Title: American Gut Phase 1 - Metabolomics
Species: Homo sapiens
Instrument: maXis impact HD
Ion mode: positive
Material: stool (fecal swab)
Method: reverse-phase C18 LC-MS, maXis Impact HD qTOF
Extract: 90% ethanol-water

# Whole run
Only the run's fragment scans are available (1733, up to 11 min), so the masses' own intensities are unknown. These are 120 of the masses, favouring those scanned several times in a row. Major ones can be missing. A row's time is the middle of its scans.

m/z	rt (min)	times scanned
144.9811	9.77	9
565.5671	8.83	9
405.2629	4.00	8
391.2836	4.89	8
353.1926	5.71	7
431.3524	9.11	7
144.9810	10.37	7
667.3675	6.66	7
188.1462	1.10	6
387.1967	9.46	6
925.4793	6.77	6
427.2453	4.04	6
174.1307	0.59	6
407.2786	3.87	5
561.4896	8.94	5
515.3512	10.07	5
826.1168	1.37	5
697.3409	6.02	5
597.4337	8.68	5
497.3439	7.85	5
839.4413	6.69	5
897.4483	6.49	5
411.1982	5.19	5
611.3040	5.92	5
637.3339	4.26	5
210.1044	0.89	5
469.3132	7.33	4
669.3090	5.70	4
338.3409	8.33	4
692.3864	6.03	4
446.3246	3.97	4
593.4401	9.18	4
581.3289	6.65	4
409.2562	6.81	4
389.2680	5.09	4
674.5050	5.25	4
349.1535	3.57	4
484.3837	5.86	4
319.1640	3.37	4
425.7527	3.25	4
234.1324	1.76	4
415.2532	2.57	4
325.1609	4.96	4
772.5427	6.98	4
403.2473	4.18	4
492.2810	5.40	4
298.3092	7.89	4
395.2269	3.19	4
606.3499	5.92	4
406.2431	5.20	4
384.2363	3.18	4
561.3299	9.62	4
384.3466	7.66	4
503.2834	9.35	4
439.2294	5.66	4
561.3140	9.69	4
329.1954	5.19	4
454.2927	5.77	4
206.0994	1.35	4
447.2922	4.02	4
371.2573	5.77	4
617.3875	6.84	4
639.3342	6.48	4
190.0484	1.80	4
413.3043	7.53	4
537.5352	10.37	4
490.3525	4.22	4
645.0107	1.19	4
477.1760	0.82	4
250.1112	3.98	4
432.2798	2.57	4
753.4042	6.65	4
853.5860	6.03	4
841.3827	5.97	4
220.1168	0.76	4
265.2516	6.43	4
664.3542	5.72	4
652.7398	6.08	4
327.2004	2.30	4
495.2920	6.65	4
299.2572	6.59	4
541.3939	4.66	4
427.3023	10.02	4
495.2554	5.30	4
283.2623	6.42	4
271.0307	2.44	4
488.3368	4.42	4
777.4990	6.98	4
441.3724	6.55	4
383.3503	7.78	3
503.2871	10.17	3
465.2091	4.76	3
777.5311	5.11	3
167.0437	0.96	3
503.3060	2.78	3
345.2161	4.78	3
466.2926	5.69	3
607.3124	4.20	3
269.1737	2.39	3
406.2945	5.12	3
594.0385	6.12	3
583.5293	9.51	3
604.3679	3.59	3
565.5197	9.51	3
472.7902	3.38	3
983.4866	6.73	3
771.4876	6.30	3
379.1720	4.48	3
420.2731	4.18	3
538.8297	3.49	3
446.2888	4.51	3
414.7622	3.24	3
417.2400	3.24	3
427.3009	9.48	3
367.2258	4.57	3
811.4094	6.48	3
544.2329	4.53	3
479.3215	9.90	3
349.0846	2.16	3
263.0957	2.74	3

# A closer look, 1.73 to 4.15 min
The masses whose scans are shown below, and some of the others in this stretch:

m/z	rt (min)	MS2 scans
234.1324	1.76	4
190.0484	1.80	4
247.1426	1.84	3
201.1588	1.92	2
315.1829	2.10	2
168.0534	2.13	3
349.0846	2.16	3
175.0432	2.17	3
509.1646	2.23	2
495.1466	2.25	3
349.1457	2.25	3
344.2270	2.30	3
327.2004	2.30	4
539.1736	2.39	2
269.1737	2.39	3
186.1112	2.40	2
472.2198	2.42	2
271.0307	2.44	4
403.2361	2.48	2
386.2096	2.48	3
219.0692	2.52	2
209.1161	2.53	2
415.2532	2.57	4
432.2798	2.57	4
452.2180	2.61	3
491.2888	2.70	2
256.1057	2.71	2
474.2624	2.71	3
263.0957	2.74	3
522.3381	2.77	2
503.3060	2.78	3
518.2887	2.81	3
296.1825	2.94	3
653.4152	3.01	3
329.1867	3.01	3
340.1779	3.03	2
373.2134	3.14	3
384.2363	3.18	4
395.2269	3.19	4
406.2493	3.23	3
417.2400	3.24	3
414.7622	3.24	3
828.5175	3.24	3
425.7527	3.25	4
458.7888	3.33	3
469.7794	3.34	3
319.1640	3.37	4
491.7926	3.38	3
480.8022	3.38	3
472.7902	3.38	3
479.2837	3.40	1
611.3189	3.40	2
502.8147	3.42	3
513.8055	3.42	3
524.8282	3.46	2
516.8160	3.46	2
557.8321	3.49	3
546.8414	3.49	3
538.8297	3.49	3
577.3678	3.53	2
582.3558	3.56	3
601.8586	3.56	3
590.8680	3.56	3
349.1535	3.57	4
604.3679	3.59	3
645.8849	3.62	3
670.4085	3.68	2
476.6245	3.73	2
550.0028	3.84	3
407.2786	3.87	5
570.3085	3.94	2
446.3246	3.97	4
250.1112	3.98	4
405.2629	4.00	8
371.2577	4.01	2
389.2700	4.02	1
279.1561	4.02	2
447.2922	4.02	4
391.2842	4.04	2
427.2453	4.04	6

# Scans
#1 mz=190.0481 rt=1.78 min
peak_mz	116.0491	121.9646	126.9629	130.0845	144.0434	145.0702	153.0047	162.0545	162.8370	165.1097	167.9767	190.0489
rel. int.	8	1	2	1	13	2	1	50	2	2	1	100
Precursor loses CH2O2 to 144.0434. Small ions: 116.0491 C8H6N+.

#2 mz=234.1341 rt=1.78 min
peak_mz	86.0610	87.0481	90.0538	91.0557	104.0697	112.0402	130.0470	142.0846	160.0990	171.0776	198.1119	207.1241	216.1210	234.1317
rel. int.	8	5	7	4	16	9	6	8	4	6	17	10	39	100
Ion formula C10H20NO5+; adduct and structure open. A better scan would help confirm this.

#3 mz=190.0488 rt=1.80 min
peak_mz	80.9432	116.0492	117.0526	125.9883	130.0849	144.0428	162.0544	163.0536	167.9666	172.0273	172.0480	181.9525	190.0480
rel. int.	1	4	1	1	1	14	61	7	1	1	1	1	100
Precursor loses CO to 162.0544, CH2O2 to 144.0428. Ranked ion formulas (unconfirmed): C10H8NO3+, score 0.70. The first would be C10H7NO3 as [M+H]+. Under C10H8NO3+: peaks explained: 162.0544 C9H8NO2+, 116.0492 C8H6N+.

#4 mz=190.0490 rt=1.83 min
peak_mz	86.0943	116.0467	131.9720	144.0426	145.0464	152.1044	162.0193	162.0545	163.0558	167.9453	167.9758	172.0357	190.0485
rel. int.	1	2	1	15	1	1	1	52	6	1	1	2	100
[M+H]+ of C10H7NO3; best candidate, uncertain: Kynurenic acid, O=C(O)c1cc(=O)c2ccccc2[nH]1. A better scan would help confirm this. Estimated probability 0.51.
Fragment ions:
- 162.0545: C9H8NO2+ loss of CO
- 190.0485: C10H8NO3+ (precursor)
Structure candidates for C10H7NO3 [M+H]+, most likely first:
- Kynurenic acid, O=C(O)c1cc(=O)c2ccccc2[nH]1, p=51%
- 8-hydroxy-2-quinolinecarboxylic acid, O=C(O)c1ccc2cccc(O)c2n1, p=9%
- none of these, p=40%

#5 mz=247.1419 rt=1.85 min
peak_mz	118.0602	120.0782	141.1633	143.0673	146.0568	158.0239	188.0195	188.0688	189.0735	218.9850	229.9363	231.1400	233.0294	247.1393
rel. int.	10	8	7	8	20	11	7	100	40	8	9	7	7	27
Best ion formula, uncertain: C12H20N2NaO2+. Another ion of the same compound would help confirm this. Estimated probability 0.54.
Fragment ions:
- 120.0782: C6H11NNa+
- 146.0568: C7H9NNaO+
- 188.0688: C9H11NNaO2+ loss of C3H9N
- 247.1393: C12H20N2NaO2+ (precursor)

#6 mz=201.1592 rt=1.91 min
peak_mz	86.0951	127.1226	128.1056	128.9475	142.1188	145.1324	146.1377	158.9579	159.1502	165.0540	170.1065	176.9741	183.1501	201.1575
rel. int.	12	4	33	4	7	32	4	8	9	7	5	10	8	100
Small ions: 127.1226 C7H15N2+.

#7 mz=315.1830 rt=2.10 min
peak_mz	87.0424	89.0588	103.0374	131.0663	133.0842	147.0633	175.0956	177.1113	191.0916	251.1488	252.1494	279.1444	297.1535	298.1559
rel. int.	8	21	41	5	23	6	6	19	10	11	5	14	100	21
Likely magnesium adduct ion: MgC15H31O3S+. Estimated probability 0.50.

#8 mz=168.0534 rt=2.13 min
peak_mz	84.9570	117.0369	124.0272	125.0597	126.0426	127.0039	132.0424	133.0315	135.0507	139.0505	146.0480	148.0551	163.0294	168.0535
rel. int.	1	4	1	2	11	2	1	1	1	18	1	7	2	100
Precursor loses C2H2O to 126.0426.

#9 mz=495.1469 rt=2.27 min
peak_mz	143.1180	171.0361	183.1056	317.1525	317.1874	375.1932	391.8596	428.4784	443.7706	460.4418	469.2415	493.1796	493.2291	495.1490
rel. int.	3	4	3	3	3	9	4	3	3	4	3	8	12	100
Small ions: 143.1180 C7H15N2O+.

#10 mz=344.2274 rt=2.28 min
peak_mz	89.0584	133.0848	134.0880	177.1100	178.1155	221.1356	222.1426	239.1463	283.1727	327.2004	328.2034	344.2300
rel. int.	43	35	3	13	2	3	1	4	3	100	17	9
Likely heptaethylene glycol, OCCOCCOCCOCCOCCOCCOCCO (C14H30O8, [M+NH4]+). A better scan would help confirm this. Estimated probability 0.89.
Fragment ions:
- 133.0848: C6H13O3+ from *CCOCCOCCO
- 327.2004: C14H31O8+ loss of NH3
- 344.2300: C14H34NO8+ (precursor)
Structure candidates for C14H30O8 [M+NH4]+, most likely first:
- heptaethylene glycol, OCCOCCOCCOCCOCCOCCOCCO, p=89%
- none of these, p=11%

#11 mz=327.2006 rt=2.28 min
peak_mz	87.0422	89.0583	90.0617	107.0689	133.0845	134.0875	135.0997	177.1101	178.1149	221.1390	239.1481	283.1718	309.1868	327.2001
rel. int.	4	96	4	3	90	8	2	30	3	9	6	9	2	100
Comes out with scan 10, and together they fit one molecule, C14H30O8, as [M+NH4]+ there and [M+H]+ here. The ion is then C14H31O8+.

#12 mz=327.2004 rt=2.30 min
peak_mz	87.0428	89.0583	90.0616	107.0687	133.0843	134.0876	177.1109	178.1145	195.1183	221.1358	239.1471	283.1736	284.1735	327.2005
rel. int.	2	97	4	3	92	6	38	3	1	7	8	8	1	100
Elutes with scan 10, and the two masses fit one molecule, C14H30O8, as [M+NH4]+ there and [M+H]+ here. So this ion is probably C14H31O8+.

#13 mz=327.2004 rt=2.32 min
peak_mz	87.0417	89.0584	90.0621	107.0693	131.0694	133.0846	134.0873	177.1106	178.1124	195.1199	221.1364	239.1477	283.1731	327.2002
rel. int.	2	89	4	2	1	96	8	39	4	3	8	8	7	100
Elutes with scan 10, and together they fit one molecule, C14H30O8, as [M+NH4]+ there and [M+H]+ here. That would make the ion C14H31O8+.

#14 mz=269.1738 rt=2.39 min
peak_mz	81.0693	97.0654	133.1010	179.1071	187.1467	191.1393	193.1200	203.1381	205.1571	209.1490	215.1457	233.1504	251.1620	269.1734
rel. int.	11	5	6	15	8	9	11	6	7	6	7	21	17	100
Best ion formula, uncertain: C15H25O4+.

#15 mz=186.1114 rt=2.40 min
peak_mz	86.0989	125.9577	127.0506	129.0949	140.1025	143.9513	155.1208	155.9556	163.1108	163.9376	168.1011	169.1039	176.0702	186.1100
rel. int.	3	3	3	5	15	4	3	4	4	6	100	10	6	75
Precursor loses H2O to 168.1011. Ranked ion formulas (unconfirmed): C9H16NO3+, score 0.66. The first would be C9H15NO3 as [M+H]+.

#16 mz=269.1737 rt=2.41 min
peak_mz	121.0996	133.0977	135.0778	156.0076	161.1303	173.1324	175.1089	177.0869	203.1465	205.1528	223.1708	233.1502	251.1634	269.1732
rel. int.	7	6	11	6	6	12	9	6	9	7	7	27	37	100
Ion formula C15H25O4+; adduct and structure open.

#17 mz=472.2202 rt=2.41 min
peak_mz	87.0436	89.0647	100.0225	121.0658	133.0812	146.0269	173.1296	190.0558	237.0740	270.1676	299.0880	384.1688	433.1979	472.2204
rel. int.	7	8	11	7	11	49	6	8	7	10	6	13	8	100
Small ions: 87.0436 C4H7O2+.

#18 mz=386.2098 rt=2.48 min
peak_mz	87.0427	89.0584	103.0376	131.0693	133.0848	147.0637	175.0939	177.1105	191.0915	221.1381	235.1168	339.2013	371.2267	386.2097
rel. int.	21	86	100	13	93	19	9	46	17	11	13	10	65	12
Likely magnesium adduct ion: MgC13H34N2O9+. Estimated probability 0.74.

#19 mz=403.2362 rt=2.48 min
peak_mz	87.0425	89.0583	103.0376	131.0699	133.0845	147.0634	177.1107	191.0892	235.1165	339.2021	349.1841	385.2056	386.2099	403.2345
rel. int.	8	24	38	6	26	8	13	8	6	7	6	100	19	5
Likely magnesium adduct ion: MgC14H36N4O6Na+. Estimated probability 0.73.

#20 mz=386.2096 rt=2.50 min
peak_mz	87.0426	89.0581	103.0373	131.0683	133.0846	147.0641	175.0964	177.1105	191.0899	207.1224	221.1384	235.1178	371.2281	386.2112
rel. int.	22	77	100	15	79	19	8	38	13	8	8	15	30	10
Likely magnesium adduct ion: MgC13H34N2O9+. Estimated probability 0.74.

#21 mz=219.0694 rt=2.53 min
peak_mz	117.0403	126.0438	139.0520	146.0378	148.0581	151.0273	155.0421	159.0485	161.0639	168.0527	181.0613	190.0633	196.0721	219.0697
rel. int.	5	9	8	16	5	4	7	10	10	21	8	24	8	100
Precursor loses C2H4O2 to 159.0485.

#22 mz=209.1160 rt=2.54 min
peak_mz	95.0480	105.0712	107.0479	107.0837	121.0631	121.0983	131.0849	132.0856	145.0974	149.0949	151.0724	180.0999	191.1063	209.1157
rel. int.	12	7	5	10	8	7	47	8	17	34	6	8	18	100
Best ion formula, uncertain: C12H17O3+. Estimated probability 0.75.
Fragment ions:
- 95.0480: C6H7O+
- 131.0849: C10H11+ loss of C2H6O3
- 149.0949: C10H13O+ loss of C2H4O2
- 191.1063: C12H15O2+ loss of H2O
- 209.1157: C12H17O3+ (precursor)

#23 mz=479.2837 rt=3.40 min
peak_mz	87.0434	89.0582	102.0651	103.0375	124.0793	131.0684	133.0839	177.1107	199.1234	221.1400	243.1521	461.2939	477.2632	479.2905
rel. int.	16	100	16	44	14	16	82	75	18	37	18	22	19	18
Small ions: 102.0651 C3H8N3O+, 87.0434 C4H7O2+.

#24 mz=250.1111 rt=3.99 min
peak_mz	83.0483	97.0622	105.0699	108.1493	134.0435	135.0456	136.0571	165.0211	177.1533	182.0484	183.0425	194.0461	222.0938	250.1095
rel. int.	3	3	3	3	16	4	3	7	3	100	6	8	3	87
Precursor loses C5H8 to 182.0484. Ranked ion formulas (unconfirmed): C10H20NO4S+, score 0.17.

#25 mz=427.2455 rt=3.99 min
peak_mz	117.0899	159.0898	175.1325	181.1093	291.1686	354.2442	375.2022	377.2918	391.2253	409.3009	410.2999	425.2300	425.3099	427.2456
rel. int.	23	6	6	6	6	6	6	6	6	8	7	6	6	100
Best ion formula, uncertain: C24H36NaO5+. A better scan would help confirm this.

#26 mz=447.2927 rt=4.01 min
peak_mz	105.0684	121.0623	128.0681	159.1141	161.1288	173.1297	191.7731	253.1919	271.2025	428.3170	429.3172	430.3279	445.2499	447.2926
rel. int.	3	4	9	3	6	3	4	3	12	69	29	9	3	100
Best ion formula, uncertain: C21H44NaO8+. Another ion of the same compound would help confirm this.

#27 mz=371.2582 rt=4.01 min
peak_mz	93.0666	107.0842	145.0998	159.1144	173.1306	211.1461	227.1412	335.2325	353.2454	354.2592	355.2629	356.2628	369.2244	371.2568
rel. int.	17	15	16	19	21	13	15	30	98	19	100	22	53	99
Ion formula C24H35O3+; adduct and structure open.

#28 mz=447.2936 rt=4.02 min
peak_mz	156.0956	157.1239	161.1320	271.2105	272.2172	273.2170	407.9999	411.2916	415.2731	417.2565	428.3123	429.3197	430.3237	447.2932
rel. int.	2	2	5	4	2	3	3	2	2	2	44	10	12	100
Best ion formula, uncertain: C21H44NaO8+. Another ion of the same compound would help confirm this.

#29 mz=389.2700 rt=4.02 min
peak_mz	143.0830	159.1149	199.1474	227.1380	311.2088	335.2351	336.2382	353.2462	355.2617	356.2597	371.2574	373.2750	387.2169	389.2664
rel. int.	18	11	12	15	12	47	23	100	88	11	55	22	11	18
Ion formula C24H37O4+; adduct and structure open. Possibly formed in the source.

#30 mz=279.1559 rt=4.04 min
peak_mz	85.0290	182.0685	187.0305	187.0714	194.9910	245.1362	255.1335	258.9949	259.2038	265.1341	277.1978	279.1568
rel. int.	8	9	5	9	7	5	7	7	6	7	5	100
Best ion formula, uncertain: C14H24NaO4+. Another ion of the same compound would help confirm this.

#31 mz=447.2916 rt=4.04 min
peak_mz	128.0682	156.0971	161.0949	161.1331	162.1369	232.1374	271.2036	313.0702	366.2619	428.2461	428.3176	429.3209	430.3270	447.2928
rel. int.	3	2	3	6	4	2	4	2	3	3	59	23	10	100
Best ion formula, uncertain: C21H44NaO8+. Another ion of the same compound would help confirm this.

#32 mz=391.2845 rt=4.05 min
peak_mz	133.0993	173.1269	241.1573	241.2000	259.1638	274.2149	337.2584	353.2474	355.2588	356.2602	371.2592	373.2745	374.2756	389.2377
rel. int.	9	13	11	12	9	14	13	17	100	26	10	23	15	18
Ion formula C24H39O4+; adduct and structure open.

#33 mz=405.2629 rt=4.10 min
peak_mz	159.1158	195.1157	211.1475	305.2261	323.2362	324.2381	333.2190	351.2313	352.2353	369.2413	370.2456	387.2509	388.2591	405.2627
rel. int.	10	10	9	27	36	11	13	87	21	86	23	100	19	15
[M+H]+, C24H36O5, CC(CCC(=O)O)C1CCC2C3C(=O)CC4CC(O)CCC4(C)C3CC(=O)C12C, 3a-7,12-diketo-cholanic-acid [level 2]. Compound class: Lipids and lipid-like molecules > Steroids and steroid derivatives.
Fragment ions:
- 195.1157: C15H15+
- 211.1475: C16H19+
- 305.2261: C23H29+
- 323.2362: C23H31O+
- 333.2190: C24H29O+
- 351.2313: C24H31O2+ loss of 3 H2O
- 369.2413: C24H33O3+ loss of 2 H2O
- 387.2509: C24H35O4+ loss of H2O
- 388.2591: C24H36O4+•
- 405.2627: C24H37O5+ (precursor)

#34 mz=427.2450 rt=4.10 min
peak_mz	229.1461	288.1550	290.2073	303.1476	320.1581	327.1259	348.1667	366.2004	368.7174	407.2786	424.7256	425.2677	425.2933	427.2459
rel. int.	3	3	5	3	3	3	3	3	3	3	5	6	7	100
Comes out with scan 33, and the two masses fit one molecule, C24H36O5, as [M+H]+ there and [M+Na]+ here. Going by this scan only: Best ion formula, uncertain: C26H35O5+. A better scan would help confirm this.

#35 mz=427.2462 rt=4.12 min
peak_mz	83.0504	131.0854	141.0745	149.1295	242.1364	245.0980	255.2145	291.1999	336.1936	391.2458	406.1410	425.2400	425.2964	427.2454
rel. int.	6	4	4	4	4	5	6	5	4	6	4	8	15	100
Appears at about the same time as scan 33, and together they fit one molecule, C24H36O5, as [M+H]+ there and [M+Na]+ here. From this scan alone: Best ion formula, uncertain: C26H35O5+. A better scan would help confirm this.

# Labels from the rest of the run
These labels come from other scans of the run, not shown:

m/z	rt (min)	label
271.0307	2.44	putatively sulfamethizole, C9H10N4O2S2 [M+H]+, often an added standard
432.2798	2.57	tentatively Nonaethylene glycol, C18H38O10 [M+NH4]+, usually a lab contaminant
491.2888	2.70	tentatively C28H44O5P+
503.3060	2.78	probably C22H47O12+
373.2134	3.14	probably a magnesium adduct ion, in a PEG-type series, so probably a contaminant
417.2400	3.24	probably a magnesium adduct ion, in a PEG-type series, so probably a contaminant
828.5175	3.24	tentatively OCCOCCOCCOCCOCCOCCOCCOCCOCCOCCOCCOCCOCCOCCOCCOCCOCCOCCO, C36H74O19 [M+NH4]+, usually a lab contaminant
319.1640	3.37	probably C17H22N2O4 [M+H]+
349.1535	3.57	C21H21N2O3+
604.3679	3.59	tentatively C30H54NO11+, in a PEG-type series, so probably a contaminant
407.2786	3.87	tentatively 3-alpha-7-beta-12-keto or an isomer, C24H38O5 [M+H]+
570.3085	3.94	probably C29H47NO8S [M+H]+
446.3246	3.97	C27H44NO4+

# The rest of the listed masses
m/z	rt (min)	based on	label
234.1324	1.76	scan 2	probably C10H20NO5+
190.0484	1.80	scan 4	tentatively Kynurenic acid, C10H7NO3 [M+H]+
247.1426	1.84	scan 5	tentatively C12H20N2NaO2+
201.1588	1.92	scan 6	unlabelled
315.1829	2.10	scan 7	probably a magnesium adduct ion
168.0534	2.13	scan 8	unlabelled
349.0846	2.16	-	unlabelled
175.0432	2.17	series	likely an ethoxylated polymer, one of a series 44.026 Da apart in neutral mass
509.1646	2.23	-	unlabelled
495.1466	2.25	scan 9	unlabelled
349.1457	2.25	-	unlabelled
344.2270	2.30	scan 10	likely heptaethylene glycol, C14H30O8 [M+NH4]+, usually a lab contaminant
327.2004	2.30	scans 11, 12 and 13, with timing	probably [M+H]+ of the molecule that gives 344.2270 (likely heptaethylene glycol), usually a lab contaminant
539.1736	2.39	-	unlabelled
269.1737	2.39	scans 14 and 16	tentatively C15H25O4+
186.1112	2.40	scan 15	unlabelled
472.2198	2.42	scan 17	unlabelled
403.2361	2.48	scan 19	probably a magnesium adduct ion
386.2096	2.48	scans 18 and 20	probably a magnesium adduct ion
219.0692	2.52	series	likely an ethoxylated polymer, one of a series 44.026 Da apart in neutral mass
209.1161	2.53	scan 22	tentatively C12H17O3+
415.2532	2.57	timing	probably [M+H]+ of the molecule that gives 432.2798 (tentatively Nonaethylene glycol), usually a lab contaminant
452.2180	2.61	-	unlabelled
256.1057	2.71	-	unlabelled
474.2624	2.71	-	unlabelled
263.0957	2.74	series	likely an ethoxylated polymer, one of a series 44.026 Da apart in neutral mass
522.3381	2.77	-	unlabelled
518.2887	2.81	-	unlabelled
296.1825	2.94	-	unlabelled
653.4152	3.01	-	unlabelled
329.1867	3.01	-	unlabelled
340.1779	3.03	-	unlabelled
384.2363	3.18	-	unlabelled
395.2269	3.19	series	likely an ethoxylated polymer, one of a series 44.026 Da apart in neutral mass
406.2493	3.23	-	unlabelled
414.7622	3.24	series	likely an ethoxylated polymer, one of a series 44.026 Da apart in neutral mass
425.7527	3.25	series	likely an ethoxylated polymer, one of a series 44.026 Da apart in neutral mass
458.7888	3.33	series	likely an ethoxylated polymer, one of a series 44.026 Da apart in neutral mass
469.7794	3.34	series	likely an ethoxylated polymer, one of a series 44.026 Da apart in neutral mass
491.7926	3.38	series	likely an ethoxylated polymer, one of a series 44.026 Da apart in neutral mass
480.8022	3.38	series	likely an ethoxylated polymer, one of a series 44.026 Da apart in neutral mass
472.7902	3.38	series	likely an ethoxylated polymer, one of a series 44.026 Da apart in neutral mass
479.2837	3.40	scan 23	unlabelled
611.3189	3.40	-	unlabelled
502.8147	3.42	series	likely an ethoxylated polymer, one of a series 44.026 Da apart in neutral mass
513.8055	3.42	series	likely an ethoxylated polymer, one of a series 44.026 Da apart in neutral mass
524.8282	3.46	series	likely an ethoxylated polymer, one of a series 44.026 Da apart in neutral mass
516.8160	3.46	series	likely an ethoxylated polymer, one of a series 44.026 Da apart in neutral mass
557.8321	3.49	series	likely an ethoxylated polymer, one of a series 44.026 Da apart in neutral mass
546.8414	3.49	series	likely an ethoxylated polymer, one of a series 44.026 Da apart in neutral mass
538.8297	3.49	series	likely an ethoxylated polymer, one of a series 44.026 Da apart in neutral mass
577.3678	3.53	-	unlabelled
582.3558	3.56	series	likely an ethoxylated polymer, one of a series 44.026 Da apart in neutral mass
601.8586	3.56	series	likely an ethoxylated polymer, one of a series 44.026 Da apart in neutral mass
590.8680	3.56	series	likely an ethoxylated polymer, one of a series 44.026 Da apart in neutral mass
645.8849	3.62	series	likely an ethoxylated polymer, one of a series 44.026 Da apart in neutral mass
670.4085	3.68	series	likely an ethoxylated polymer, one of a series 44.026 Da apart in neutral mass
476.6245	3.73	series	likely an ethoxylated polymer, one of a series 44.026 Da apart in neutral mass
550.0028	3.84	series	likely an ethoxylated polymer, one of a series 44.026 Da apart in neutral mass
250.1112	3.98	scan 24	unlabelled
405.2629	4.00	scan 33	putatively 3a-7,12-diketo-cholanic-acid, C24H36O5 [M+H]+
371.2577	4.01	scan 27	probably C24H35O3+
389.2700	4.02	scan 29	probably C24H37O4+
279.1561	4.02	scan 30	tentatively C14H24NaO4+
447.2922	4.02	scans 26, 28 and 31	tentatively C21H44NaO8+
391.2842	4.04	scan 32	probably C24H39O4+
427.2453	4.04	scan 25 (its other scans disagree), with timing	probably [M+Na]+ of the molecule that gives 405.2629 (putatively 3a-7,12-diketo-cholanic-acid)

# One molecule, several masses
- At 2.30 min, 2 masses probably come from one molecule, likely heptaethylene glycol (C14H30O8), usually a lab contaminant: 344.2270 [M+NH4]+ and 327.2004 [M+H]+.
- At 2.57 min, 2 masses probably come from one molecule, tentatively Nonaethylene glycol (C18H38O10), usually a lab contaminant: 432.2798 [M+NH4]+ and 415.2532 [M+H]+.
- At 4.00 min, 2 masses probably come from one molecule, putatively 3a-7,12-diketo-cholanic-acid (C24H36O5): 405.2629 [M+H]+ and 427.2453 [M+Na]+.